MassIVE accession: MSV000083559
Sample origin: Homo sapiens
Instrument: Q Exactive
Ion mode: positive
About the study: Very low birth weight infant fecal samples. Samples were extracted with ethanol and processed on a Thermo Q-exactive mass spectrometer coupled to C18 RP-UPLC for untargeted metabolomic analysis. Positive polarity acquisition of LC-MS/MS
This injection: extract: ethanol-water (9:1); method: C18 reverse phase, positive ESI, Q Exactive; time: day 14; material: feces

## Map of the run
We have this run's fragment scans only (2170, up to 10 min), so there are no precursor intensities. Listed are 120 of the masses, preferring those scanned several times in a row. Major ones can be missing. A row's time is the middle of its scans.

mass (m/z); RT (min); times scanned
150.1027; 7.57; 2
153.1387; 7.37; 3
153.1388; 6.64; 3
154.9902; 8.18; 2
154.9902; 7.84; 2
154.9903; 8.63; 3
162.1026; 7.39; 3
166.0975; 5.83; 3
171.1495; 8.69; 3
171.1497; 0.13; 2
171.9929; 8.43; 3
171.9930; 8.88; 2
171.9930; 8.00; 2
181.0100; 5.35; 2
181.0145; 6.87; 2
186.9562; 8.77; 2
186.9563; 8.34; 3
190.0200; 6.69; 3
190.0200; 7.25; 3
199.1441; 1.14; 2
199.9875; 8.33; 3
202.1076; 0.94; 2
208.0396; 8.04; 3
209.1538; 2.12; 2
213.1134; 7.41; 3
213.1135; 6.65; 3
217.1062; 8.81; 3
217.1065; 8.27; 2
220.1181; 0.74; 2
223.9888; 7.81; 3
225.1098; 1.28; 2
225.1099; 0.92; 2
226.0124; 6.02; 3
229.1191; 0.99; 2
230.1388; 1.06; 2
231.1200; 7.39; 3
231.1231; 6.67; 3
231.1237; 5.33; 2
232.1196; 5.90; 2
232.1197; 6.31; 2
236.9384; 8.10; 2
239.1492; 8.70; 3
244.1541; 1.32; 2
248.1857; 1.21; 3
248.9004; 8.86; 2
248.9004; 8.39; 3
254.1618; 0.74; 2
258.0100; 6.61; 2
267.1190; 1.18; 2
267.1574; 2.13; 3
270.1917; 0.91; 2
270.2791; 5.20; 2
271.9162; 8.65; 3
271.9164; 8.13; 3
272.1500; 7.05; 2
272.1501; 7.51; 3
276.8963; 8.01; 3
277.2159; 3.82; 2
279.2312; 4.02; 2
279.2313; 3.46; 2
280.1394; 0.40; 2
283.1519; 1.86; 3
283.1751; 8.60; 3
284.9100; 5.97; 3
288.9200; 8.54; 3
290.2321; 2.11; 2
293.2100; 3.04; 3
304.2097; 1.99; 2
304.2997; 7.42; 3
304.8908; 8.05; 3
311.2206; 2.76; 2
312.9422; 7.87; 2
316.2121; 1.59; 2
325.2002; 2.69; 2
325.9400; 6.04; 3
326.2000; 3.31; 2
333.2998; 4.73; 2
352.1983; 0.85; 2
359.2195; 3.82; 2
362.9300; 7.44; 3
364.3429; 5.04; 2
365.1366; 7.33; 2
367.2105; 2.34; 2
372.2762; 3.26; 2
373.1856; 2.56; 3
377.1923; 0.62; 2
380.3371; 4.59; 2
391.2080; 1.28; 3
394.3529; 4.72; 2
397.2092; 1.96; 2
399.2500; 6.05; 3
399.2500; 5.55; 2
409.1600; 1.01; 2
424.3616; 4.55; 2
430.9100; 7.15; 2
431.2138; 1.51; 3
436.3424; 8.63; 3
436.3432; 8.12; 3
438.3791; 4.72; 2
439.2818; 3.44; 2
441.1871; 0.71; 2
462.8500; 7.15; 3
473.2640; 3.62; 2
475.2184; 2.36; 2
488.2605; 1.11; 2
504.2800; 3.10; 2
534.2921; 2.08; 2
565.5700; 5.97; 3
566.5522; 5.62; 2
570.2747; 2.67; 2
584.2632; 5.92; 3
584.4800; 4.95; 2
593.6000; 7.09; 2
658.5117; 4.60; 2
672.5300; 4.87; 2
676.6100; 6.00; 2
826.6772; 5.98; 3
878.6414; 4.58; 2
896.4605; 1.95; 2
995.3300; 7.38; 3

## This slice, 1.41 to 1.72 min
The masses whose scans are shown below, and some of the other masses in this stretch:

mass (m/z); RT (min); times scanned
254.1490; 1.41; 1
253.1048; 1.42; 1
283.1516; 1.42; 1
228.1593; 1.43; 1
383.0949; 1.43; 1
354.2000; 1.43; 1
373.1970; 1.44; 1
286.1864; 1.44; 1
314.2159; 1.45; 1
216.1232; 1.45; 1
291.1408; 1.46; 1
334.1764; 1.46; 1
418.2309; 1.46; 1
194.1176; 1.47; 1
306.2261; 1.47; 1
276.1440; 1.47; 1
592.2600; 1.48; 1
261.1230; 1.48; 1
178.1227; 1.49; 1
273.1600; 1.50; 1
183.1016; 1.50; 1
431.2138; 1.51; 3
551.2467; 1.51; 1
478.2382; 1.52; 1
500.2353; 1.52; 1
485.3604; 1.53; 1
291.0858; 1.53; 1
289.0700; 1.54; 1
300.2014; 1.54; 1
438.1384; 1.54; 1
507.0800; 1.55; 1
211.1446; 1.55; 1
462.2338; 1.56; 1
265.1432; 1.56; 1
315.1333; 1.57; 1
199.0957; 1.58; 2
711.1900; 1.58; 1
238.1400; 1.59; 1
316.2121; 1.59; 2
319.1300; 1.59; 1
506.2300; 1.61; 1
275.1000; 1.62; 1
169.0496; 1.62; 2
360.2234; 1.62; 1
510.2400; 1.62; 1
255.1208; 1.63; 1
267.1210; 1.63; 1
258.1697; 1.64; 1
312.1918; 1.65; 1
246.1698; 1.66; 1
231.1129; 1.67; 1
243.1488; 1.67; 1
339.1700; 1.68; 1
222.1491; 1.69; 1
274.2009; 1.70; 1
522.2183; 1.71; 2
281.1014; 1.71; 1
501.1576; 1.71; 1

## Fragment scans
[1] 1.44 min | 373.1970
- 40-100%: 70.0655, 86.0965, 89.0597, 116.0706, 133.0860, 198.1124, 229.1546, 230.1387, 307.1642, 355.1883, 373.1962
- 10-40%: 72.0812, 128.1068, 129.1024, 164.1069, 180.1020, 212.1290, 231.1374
Ion C17H29N2O7+, likely [M+H]+ of C17H28N2O7; structure open. Estimated probability 0.92.
Peaks:
  373.1962 = C17H29N2O7+ precursor
  355.1883 = C17H27N2O6+ (H2O lost)
  307.1642 = C16H23N2O4+
  231.1374 = C15H19O2+
  230.1387 = C11H20NO4+ (C6H9NO3 lost)
  229.1546 = C11H21N2O3+ (C6H8O4 lost)
  212.1290 = C11H18NO3+ (C6H11NO4 lost)
  198.1124 = C10H16NO3+ (C7H13NO4 lost)
  180.1020 = C10H14NO2+ (C7H15NO5 lost)
  164.1069 = C10H14NO+
  133.0860 = C6H13O3+
  129.1024 = C6H13N2O+
  128.1068 = C7H14NO+
  116.0706 = C5H10NO2+
  89.0597 = C4H9O2+
  86.0965 = C5H12N+
  72.0812 = C4H10N+
  70.0655 = C4H8N+

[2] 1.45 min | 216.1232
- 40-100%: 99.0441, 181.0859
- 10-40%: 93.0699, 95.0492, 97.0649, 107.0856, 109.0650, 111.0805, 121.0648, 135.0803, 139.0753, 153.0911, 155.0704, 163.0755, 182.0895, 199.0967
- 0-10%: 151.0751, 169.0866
Composition C10H18NO4+; not identified further. Possibly formed in the source. Estimated probability 1.00.
Peaks:
  199.0967 = C10H15O4+ (NH3 lost)
  181.0859 = C10H13O3+ (H2O + NH3 lost)
  169.0866 = C9H13O3+ (CH5NO lost)
  163.0755 = C10H11O2+ (2 H2O + NH3 lost)
  155.0704 = C8H11O3+ (C2H7NO lost)
  153.0911 = C9H13O2+ (CH5NO2 lost)
  151.0751 = C9H11O2+
  139.0753 = C8H11O2+ (C2H7NO2 lost)
  135.0803 = C9H11O+
  121.0648 = C8H9O+
  111.0805 = C7H11O+ (C3H7NO3 lost)
  109.0650 = C7H9O+ (C3H9NO3 lost)
  107.0856 = C8H11+ (C2H7NO4 lost)
  99.0441 = C5H7O2+ (C5H11NO2 lost)
  97.0649 = C6H9O+ (C4H9NO3 lost)
  95.0492 = C6H7O+ (C4H11NO3 lost)
  93.0699 = C7H9+ (C3H9NO4 lost)

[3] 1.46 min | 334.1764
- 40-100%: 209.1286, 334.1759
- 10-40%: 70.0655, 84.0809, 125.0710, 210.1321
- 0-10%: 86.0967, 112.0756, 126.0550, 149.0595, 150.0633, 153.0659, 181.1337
Ion C17H24N3O4+, likely [M+H]+ of C17H23N3O4; structure open. Estimated probability 0.70.
Peaks:
  334.1759 = C17H24N3O4+ precursor
  209.1286 = C11H17N2O2+ (C6H7NO2 lost)
  181.1337 = C10H17N2O+ (C7H7NO3 lost)
  126.0550 = C6H8NO2+
  125.0710 = C6H9N2O+
  84.0809 = C5H10N+
  70.0655 = C4H8N+

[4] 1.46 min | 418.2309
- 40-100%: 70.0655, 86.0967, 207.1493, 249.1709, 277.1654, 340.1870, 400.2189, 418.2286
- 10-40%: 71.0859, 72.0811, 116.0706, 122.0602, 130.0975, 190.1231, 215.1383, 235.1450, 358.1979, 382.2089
Neutral losses: H2O to 400.2189, 2 H2O to 382.2089. Low-mass fragments fit 116.0706 C5H10NO2+, 86.0967 C5H12N+, 72.0811 C4H10N+, 71.0859 C5H11+, 70.0655 C4H8N+. No confident formula. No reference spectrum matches.

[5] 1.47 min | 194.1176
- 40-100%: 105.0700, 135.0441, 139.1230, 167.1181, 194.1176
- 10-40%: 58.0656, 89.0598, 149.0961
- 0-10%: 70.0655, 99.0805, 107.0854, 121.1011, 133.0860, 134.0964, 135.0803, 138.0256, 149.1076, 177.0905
Best ion formula, uncertain: C11H16NO2+. Estimated probability 0.53.
Peaks:
  194.1176 = C11H16NO2+ precursor
  177.0905 = C11H13O2+ (NH3 lost)
  149.0961 = C10H13O+ (CH3NO lost)
  135.0803 = C9H11O+ (C2H5NO lost)
  135.0441 = C8H7O2+ (C3H9N lost)
  134.0964 = C9H12N+ (C2H4O2 lost)
  121.1011 = C9H13+ (C2H3NO2 lost)
  107.0854 = C8H11+ (C3H5NO2 lost)
  105.0700 = C8H9+ (C3H7NO2 lost)
  99.0805 = C6H11O+ (C5H5NO lost)
  70.0655 = C4H8N+ (C7H8O2 lost)
  58.0656 = C3H8N+ (C8H8O2 lost)

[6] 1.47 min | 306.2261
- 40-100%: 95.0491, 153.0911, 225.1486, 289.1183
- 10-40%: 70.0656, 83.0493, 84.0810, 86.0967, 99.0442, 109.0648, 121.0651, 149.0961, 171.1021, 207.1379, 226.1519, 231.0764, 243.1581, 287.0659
Best ion formula, uncertain: C15H32NO5+. Estimated probability 0.56.
Peaks:
  243.1581 = C13H23O4+
  225.1486 = C13H21O3+
  207.1379 = C13H19O2+
  153.0911 = C9H13O2+
  149.0961 = C10H13O+
  121.0651 = C8H9O+
  109.0648 = C7H9O+
  99.0442 = C5H7O2+
  95.0491 = C6H7O+
  83.0493 = C5H7O+

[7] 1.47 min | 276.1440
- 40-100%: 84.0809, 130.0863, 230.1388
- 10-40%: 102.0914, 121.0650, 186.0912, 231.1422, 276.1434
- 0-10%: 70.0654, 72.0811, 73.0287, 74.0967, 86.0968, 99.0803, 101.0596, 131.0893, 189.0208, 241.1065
Ion C12H22NO6+, likely [M+H]+ of C12H21NO6; structure open. Estimated probability 0.85.
Peaks:
  276.1434 = C12H22NO6+ precursor
  241.1065 = C12H17O5+ (H2O + NH3 lost)
  230.1388 = C11H20NO4+ (CH2O2 lost)
  186.0912 = C12H12NO+
  130.0863 = C6H12NO2+ (C6H10O4 lost)
  121.0650 = C8H9O+
  102.0914 = C5H12NO+ (C7H10O5 lost)
  101.0596 = C5H9O2+ (C7H13NO4 lost)
  99.0803 = C6H11O+ (C6H11NO5 lost)
  86.0968 = C5H12N+ (C7H10O6 lost)
  84.0809 = C5H10N+ (C7H12O6 lost)
  74.0967 = C4H12N+
  73.0287 = C3H5O2+
  72.0811 = C4H10N+
  70.0654 = C4H8N+

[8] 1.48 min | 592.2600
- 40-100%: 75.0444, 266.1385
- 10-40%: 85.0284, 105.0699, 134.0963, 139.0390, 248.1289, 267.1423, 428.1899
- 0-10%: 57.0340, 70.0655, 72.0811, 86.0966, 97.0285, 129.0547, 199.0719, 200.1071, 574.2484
Ion C26H42NO14+, likely [M+H]+ of C26H41NO14; structure open. Estimated probability 0.97.
Peaks:
  574.2484 = C26H40NO13+ (H2O lost)
  428.1899 = C20H30NO9+ (C6H12O5 lost)
  266.1385 = C14H20NO4+
  248.1289 = C14H18NO3+
  200.1071 = C13H14NO+
  139.0390 = C7H7O3+
  134.0963 = C9H12N+
  129.0547 = C6H9O3+
  105.0699 = C8H9+
  97.0285 = C5H5O2+
  86.0966 = C5H12N+
  85.0284 = C4H5O2+
  75.0444 = C3H7O2+
  70.0655 = C4H8N+
  57.0340 = C3H5O+

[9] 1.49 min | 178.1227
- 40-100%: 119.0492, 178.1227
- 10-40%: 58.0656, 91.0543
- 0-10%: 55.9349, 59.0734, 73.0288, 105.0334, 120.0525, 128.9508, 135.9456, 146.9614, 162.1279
Composition C11H16NO+; not identified further. Estimated probability 1.00.
Peaks:
  178.1227 = C11H16NO+ precursor
  119.0492 = C8H7O+ (C3H9N lost)
  105.0334 = C7H5O+ (C4H11N lost)
  91.0543 = C7H7+ (C4H9NO lost)
  58.0656 = C3H8N+ (C8H8O lost)
Possible structures for C11H16NO [M]+ (probability):
  34% (3-formylphenyl)methyl-trimethylazanium, C[N+](C)(C)Cc1cccc(C=O)c1
  27% (2-formylphenyl)methyl-trimethylazanium, C[N+](C)(C)Cc1ccccc1C=O
  16% trimethyl(phenacyl)azanium, C[N+](C)(C)CC(=O)c1ccccc1
  4% (4-formylphenyl)methyl-trimethylazanium, C[N+](C)(C)Cc1ccc(C=O)cc1
  19% not listed

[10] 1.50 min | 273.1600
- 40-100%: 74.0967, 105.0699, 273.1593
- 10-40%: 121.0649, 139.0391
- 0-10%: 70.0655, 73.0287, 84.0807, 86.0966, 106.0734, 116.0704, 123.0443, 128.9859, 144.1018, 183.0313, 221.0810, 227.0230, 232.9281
Ion C16H21N2O2+, likely [M+H]+ of C16H20N2O2; structure open. Estimated probability 0.74.
Peaks:
  273.1593 = C16H21N2O2+ precursor
  144.1018 = C7H14NO2+ (C9H7N lost)
  123.0443 = C7H7O2+ (C9H14N2 lost)
  121.0649 = C8H9O+ (C8H12N2O lost)
  116.0704 = C5H10NO2+ (C11H11N lost)
  105.0699 = C8H9+ (C8H12N2O2 lost)
  86.0966 = C5H12N+ (C11H9NO2 lost)
  84.0807 = C5H10N+ (C11H11NO2 lost)
  74.0967 = C4H12N+ (C12H9NO2 lost)
  73.0287 = C3H5O2+
  70.0655 = C4H8N+

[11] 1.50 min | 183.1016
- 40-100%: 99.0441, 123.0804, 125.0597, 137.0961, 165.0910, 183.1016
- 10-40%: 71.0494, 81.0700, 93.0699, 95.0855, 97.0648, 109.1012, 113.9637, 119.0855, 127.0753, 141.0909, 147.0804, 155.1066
Composition C10H15O3+; not identified further. Estimated probability 1.00.
Peaks:
  183.1016 = C10H15O3+ precursor
  165.0910 = C10H13O2+ (H2O lost)
  155.1066 = C9H15O2+ (CO lost)
  147.0804 = C10H11O+ (2 H2O lost)
  141.0909 = C8H13O2+ (C2H2O lost)
  137.0961 = C9H13O+ (CH2O2 lost)
  127.0753 = C7H11O2+ (C3H4O lost)
  125.0597 = C7H9O2+ (C3H6O lost)
  123.0804 = C8H11O+ (C2H4O2 lost)
  119.0855 = C9H11+ (CH2O2 + H2O lost)
  109.1012 = C8H13+ (C2H2O3 lost)
  99.0441 = C5H7O2+ (C5H8O lost)
  97.0648 = C6H9O+ (C4H6O2 lost)
  95.0855 = C7H11+ (C3H4O3 lost)
  93.0699 = C7H9+ (C3H6O3 lost)
  81.0700 = C6H9+ (C4H6O3 lost)
  71.0494 = C4H7O+ (C6H8O2 lost)

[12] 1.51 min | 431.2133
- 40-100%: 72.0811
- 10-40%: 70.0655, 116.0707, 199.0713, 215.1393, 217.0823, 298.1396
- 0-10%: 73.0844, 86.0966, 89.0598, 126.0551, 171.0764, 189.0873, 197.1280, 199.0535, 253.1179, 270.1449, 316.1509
Ion C18H31N4O8+, likely [M+H]+ of C18H30N4O8; structure open. A better scan would help confirm this. Estimated probability 0.87.
Peaks:
  316.1509 = C13H22N3O6+ (C5H9NO2 lost)
  298.1396 = C13H20N3O5+ (C5H11NO3 lost)
  270.1449 = C12H20N3O4+ (C6H11NO4 lost)
  253.1179 = C12H17N2O4+ (C6H14N2O4 lost)
  217.0823 = C8H13N2O5+
  215.1393 = C10H19N2O3+
  199.0713 = C8H11N2O4+
  197.1280 = C10H17N2O2+
  189.0873 = C7H13N2O4+
  171.0764 = C7H11N2O3+
  126.0551 = C6H8NO2+
  116.0707 = C5H10NO2+
  89.0598 = C4H9O2+
  86.0966 = C5H12N+
  72.0811 = C4H10N+
  70.0655 = C4H8N+

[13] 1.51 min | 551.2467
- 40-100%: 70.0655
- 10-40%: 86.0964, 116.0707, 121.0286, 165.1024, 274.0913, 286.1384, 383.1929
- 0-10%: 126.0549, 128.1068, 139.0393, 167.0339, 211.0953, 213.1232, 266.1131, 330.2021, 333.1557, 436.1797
Low-mass fragments fit 139.0393 C7H7O3+, 116.0707 C5H10NO2+, 86.0964 C5H12N+, 70.0655 C4H8N+. No confident formula. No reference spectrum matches.

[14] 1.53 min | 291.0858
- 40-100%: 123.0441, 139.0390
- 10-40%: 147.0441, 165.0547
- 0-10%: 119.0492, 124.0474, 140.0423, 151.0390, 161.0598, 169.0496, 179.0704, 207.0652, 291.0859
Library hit: epicatechin; C15H14O6; [M+H]+; Oc1cc(O)c2c(c1)OC(c1ccc(O)c(O)c1)C(O)C2. Ambiguous: 3`,4,4`,5,7-Pentahydroxyflavan (Oc1cc(O)c2c(c1)OC(c1ccc(O)c(O)c1)CC2O) fits too.
Peaks:
  291.0859 = C15H15O6+ precursor
  207.0652 = C11H11O4+ (C4H4O2 lost)
  179.0704 = C10H11O3+ (C5H4O3 lost)
  169.0496 = C8H9O4+ (C7H6O2 lost)
  165.0547 = C9H9O3+ (C6H6O3 lost)
  161.0598 = C10H9O2+ (C5H6O4 lost)
  151.0390 = C8H7O3+ (C7H8O3 lost)
  147.0441 = C9H7O2+ (C6H8O4 lost)
  139.0390 = C7H7O3+ (C8H8O3 lost)
  123.0441 = C7H7O2+ (C8H8O4 lost)
  119.0492 = C8H7O+ (C7H8O5 lost)

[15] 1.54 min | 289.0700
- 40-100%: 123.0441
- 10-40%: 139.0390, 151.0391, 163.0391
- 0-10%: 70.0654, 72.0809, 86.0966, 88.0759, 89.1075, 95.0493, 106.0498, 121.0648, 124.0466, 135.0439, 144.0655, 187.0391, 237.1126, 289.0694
Ion C15H13O6+, likely [M+H]+ of C15H12O6; structure open. Estimated probability 0.95.
Peaks:
  289.0694 = C15H13O6+ precursor
  187.0391 = C11H7O3+ (C4H6O3 lost)
  163.0391 = C9H7O3+ (C6H6O3 lost)
  151.0391 = C8H7O3+ (C7H6O3 lost)
  139.0390 = C7H7O3+ (C8H6O3 lost)
  135.0439 = C8H7O2+ (C7H6O4 lost)
  123.0441 = C7H7O2+ (C8H6O4 lost)
  121.0648 = C8H9O+ (C7H4O5 lost)
  95.0493 = C6H7O+ (C9H6O5 lost)

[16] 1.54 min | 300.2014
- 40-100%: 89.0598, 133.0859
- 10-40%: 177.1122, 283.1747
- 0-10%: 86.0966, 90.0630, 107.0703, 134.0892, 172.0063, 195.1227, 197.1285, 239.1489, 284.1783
Hexaethylene glycol, OCCOCCOCCOCCOCCOCCO; C12H26O7, [M+NH4]+. No standard was run. Estimated probability 0.94.
Peaks:
  283.1747 = C12H27O7+ (NH3 lost)
  133.0859 = C6H13O3+
  89.0598 = C4H9O2+
Possible structures for C12H26O7 [M+NH4]+ (probability):
  94% Hexaethylene glycol, OCCOCCOCCOCCOCCOCCO
  6% not listed

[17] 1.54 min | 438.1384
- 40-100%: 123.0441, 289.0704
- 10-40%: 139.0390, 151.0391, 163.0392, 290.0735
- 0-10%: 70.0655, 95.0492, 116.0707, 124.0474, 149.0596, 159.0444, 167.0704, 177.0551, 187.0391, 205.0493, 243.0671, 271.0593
Ion C20H24NO10+, likely [M+NH4]+ of C20H20O10; structure open. Estimated probability 0.99. Likely class: Flavonoids.
Peaks:
  289.0704 = C15H13O6+ (C5H11NO4 lost)
  187.0391 = C11H7O3+
  177.0551 = C10H9O3+
  167.0704 = C9H11O3+
  163.0392 = C9H7O3+
  159.0444 = C10H7O2+
  151.0391 = C8H7O3+
  139.0390 = C7H7O3+
  123.0441 = C7H7O2+

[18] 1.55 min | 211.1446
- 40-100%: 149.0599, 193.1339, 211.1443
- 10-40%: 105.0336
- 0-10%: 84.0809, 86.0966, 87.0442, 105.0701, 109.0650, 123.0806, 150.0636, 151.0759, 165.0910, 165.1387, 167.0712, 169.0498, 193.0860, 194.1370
Composition C11H19N2O2+; not identified further. Possibly formed in the source. Estimated probability 0.94.
Peaks:
  211.1443 = C11H19N2O2+ precursor
  193.1339 = C11H17N2O+ (H2O lost)
  165.1387 = C10H17N2+ (CH2O2 lost)
  165.0910 = C10H13O2+ (CH6N2 lost)
  151.0759 = C9H11O2+ (C2H8N2 lost)
  123.0806 = C8H11O+ (C3H8N2O lost)
  109.0650 = C7H9O+ (C4H10N2O lost)
  105.0701 = C8H9+ (C3H10N2O2 lost)
  105.0336 = C7H5O+
  87.0442 = C4H7O2+ (C7H12N2 lost)
  86.0966 = C5H12N+ (C6H7NO2 lost)
  84.0809 = C5H10N+ (C6H9NO2 lost)

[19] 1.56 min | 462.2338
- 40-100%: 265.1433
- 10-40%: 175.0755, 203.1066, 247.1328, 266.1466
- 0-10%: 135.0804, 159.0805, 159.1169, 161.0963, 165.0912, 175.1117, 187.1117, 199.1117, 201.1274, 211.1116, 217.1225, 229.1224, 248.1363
Ion C21H36NO10+, likely [M+NH4]+ of C21H32O10; structure open. Estimated probability 0.99. Likely class: Prenol lipids.
Peaks:
  265.1433 = C15H21O4+ (C6H15NO6 lost)
  247.1328 = C15H19O3+
  229.1224 = C15H17O2+
  217.1225 = C14H17O2+
  211.1116 = C15H15O+
  203.1066 = C13H15O2+
  201.1274 = C14H17O+
  199.1117 = C14H15O+
  187.1117 = C13H15O+
  175.1117 = C12H15O+
  175.0755 = C11H11O2+
  165.0912 = C10H13O2+
  161.0963 = C11H13O+
  159.1169 = C12H15+
  159.0805 = C11H11O+
  135.0804 = C9H11O+
Possible structures for C21H32O10 [M+NH4]+ (probability):
  28% dihydrophaseic acid 4-O-glucoside, CC(C=CC1(O)C2(C)COC1(C)CC(OC1OC(CO)C(O)C(O)C1O)C2)=CC(=O)O
  5% CC1C2(OC3OC(CO)C(O)C(O)C3O)CC34CC(=O)OC3(CC(O)C4C)C1(C)CO2
  67% not listed

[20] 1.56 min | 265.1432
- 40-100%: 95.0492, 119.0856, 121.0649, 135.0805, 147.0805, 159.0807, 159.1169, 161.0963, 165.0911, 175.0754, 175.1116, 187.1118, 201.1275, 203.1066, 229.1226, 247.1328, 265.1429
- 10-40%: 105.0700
Composition C15H21O4+; not identified further. Estimated probability 1.00.
Peaks:
  265.1429 = C15H21O4+ precursor
  247.1328 = C15H19O3+ (H2O lost)
  229.1226 = C15H17O2+ (2 H2O lost)
  203.1066 = C13H15O2+ (C2H6O2 lost)
  201.1275 = C14H17O+ (CH2O2 + H2O lost)
  187.1118 = C13H15O+ (C2H6O3 lost)
  175.1116 = C12H15O+ (C3H6O3 lost)
  175.0754 = C11H11O2+ (C4H10O2 lost)
  165.0911 = C10H13O2+ (C5H8O2 lost)
  161.0963 = C11H13O+ (C4H8O3 lost)
  159.1169 = C12H15+ (C3H6O4 lost)
  159.0807 = C11H11O+ (C4H10O3 lost)
  147.0805 = C10H11O+ (C5H10O3 lost)
  135.0805 = C9H11O+ (C6H10O3 lost)
  121.0649 = C8H9O+ (C7H12O3 lost)
  119.0856 = C9H11+ (C6H10O4 lost)
  105.0700 = C8H9+ (C7H12O4 lost)
  95.0492 = C6H7O+ (C9H14O3 lost)

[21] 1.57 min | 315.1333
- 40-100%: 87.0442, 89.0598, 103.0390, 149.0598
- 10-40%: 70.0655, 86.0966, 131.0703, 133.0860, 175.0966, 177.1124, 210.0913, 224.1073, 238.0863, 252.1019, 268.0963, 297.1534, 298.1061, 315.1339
Best ion formula, uncertain: C17H19N2O4+. Estimated probability 0.63.
Peaks:
  315.1339 = C17H19N2O4+ precursor
  298.1061 = C17H16NO4+ (NH3 lost)
  268.0963 = C16H14NO3+ (CH5NO lost)
  252.1019 = C16H14NO2+ (CH5NO2 lost)
  238.0863 = C15H12NO2+ (C2H7NO2 lost)
  224.1073 = C15H14NO+ (C2H5NO3 lost)
  210.0913 = C14H12NO+ (C3H7NO3 lost)
  149.0598 = C9H9O2+ (C8H10N2O2 lost)
  131.0703 = C6H11O3+ (C11H8N2O lost)
  103.0390 = C4H7O3+
  87.0442 = C4H7O2+
  86.0966 = C5H12N+
  70.0655 = C4H8N+

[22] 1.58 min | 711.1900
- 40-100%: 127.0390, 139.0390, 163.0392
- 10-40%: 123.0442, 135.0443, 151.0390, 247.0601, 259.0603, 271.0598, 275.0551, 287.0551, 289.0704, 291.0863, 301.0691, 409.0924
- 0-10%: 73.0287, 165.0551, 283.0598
Ion C35H35O16+, likely [M+H]+ of C35H34O16; structure open. Estimated probability 0.98.
Peaks:
  409.0924 = C22H17O8+
  301.0691 = C16H13O6+
  291.0863 = C15H15O6+
  289.0704 = C15H13O6+
  287.0551 = C15H11O6+
  283.0598 = C16H11O5+
  275.0551 = C14H11O6+
  271.0598 = C15H11O5+
  259.0603 = C14H11O5+
  247.0601 = C13H11O5+
  165.0551 = C9H9O3+
  163.0392 = C9H7O3+
  151.0390 = C8H7O3+
  139.0390 = C7H7O3+
  135.0443 = C8H7O2+
  127.0390 = C6H7O3+
  123.0442 = C7H7O2+
  73.0287 = C3H5O2+
Possible structures for C35H34O16 [M+H]+ (probability):
  16% Oc1cc(O)c2c(c1)OC(c1ccc(O)c(O)c1)C(OC1OCC(O)C(O)C1O)C2c1c(O)cc(O)c2c1OC(c1ccc(O)c(O)c1)C(O)C2 (in silico)
  6% Oc1cc(O)c2c(c1)OC(c1ccc(O)c(O)c1)C(O)C2c1c(OC2OCC(O)C(O)C2O)cc(O)c2c1OC(c1ccc(O)c(O)c1)C(O)C2
  78% not listed

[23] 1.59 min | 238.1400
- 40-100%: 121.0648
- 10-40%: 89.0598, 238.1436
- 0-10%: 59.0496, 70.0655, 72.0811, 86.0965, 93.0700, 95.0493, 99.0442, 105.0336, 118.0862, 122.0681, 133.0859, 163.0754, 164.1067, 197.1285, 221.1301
Formula candidates: C8H20N3O5+, score 0.90. If right, neutral C8H19N3O5, [M+H]+. Assuming C8H20N3O5+: assigned product ions: 133.0859 C6H13O3+, 118.0862 C5H12NO2+, 105.0336 C7H5O+, 89.0598 C4H9O2+. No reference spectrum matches.

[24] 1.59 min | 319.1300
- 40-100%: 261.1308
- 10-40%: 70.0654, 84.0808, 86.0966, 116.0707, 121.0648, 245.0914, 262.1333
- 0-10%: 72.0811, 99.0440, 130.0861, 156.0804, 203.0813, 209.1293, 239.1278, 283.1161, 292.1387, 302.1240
Low-mass fragments fit 156.0804 C11H10N+, 116.0707 C5H10NO2+, 86.0966 C5H12N+, 84.0808 C5H10N+, 72.0811 C4H10N+, 70.0654 C4H8N+. No confident formula. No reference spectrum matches.

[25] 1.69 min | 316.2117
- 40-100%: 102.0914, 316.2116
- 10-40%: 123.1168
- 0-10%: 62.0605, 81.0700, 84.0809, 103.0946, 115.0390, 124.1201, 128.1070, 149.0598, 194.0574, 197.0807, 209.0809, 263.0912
Ion C16H30NO5+, likely [M+H]+ of C16H29NO5; structure open. Estimated probability 0.89.
Peaks:
  316.2116 = C16H30NO5+ precursor
  123.1168 = C9H15+ (C7H15NO5 lost)
  115.0390 = C5H7O3+
  102.0914 = C5H12NO+
  81.0700 = C6H9+
  62.0605 = C2H8NO+
Possible structures for C16H29NO5 [M+H]+ (probability):
  11% COC(=O)CCC(=O)OCCN1C(C)(C)CC(O)CC1(C)C
  3% CC1(C)CC(OC(=O)CCCC(=O)O)CC(C)(C)N1CCO (in silico)
  3% COC(=O)CCC(=O)OC1CC(C)(C)N(CCO)C(C)(C)C1 (in silico)
  83% not listed

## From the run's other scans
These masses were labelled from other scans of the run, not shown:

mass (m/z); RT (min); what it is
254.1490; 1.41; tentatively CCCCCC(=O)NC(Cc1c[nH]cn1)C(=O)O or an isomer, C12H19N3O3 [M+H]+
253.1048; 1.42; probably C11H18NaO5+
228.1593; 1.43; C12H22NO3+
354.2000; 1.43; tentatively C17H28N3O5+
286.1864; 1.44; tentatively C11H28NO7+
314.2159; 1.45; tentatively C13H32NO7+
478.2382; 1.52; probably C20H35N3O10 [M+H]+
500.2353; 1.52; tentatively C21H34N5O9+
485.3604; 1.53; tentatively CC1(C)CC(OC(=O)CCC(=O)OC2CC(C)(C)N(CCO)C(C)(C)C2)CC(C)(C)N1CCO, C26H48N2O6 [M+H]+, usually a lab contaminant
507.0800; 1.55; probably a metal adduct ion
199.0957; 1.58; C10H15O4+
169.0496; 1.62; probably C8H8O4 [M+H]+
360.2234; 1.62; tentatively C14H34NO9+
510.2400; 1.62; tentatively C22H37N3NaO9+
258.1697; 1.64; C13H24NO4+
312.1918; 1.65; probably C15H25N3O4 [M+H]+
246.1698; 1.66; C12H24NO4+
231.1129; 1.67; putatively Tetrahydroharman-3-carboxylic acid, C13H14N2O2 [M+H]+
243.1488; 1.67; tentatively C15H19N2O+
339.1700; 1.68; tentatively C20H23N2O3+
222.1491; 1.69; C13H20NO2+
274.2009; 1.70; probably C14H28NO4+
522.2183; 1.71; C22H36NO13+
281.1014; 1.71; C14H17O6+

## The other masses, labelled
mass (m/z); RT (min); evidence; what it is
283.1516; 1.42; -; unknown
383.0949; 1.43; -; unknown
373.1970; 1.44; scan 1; probably C17H28N2O7 [M+H]+
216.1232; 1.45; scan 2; C10H18NO4+
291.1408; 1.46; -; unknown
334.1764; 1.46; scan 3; probably C17H23N3O4 [M+H]+
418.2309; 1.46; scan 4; unknown
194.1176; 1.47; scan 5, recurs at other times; tentatively C11H16NO2+ (perhaps background, or a peak's tail)
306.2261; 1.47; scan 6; tentatively C15H32NO5+
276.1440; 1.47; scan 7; probably C12H21NO6 [M+H]+
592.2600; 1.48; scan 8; probably C26H41NO14 [M+H]+
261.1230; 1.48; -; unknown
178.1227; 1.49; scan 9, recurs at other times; C11H16NO+ (perhaps background, or a peak's tail)
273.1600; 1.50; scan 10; probably C16H20N2O2 [M+H]+
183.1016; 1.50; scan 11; C10H15O3+
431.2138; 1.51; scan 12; probably C18H30N4O8 [M+H]+
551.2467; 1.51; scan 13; unknown
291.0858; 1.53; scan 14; putatively epicatechin or an isomer, C15H14O6 [M+H]+
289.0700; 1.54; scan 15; probably C15H12O6 [M+H]+
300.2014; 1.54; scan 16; Hexaethylene glycol, C12H26O7 [M+NH4]+, usually a lab contaminant
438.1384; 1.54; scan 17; probably C20H20O10 [M+NH4]+
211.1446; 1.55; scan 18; C11H19N2O2+
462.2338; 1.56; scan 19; probably C21H32O10 [M+NH4]+
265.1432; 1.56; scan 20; C15H21O4+
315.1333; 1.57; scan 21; tentatively C17H19N2O4+
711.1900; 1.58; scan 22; probably C35H34O16 [M+H]+
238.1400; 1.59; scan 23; unknown
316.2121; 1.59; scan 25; probably C16H29NO5 [M+H]+
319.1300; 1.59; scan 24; unknown
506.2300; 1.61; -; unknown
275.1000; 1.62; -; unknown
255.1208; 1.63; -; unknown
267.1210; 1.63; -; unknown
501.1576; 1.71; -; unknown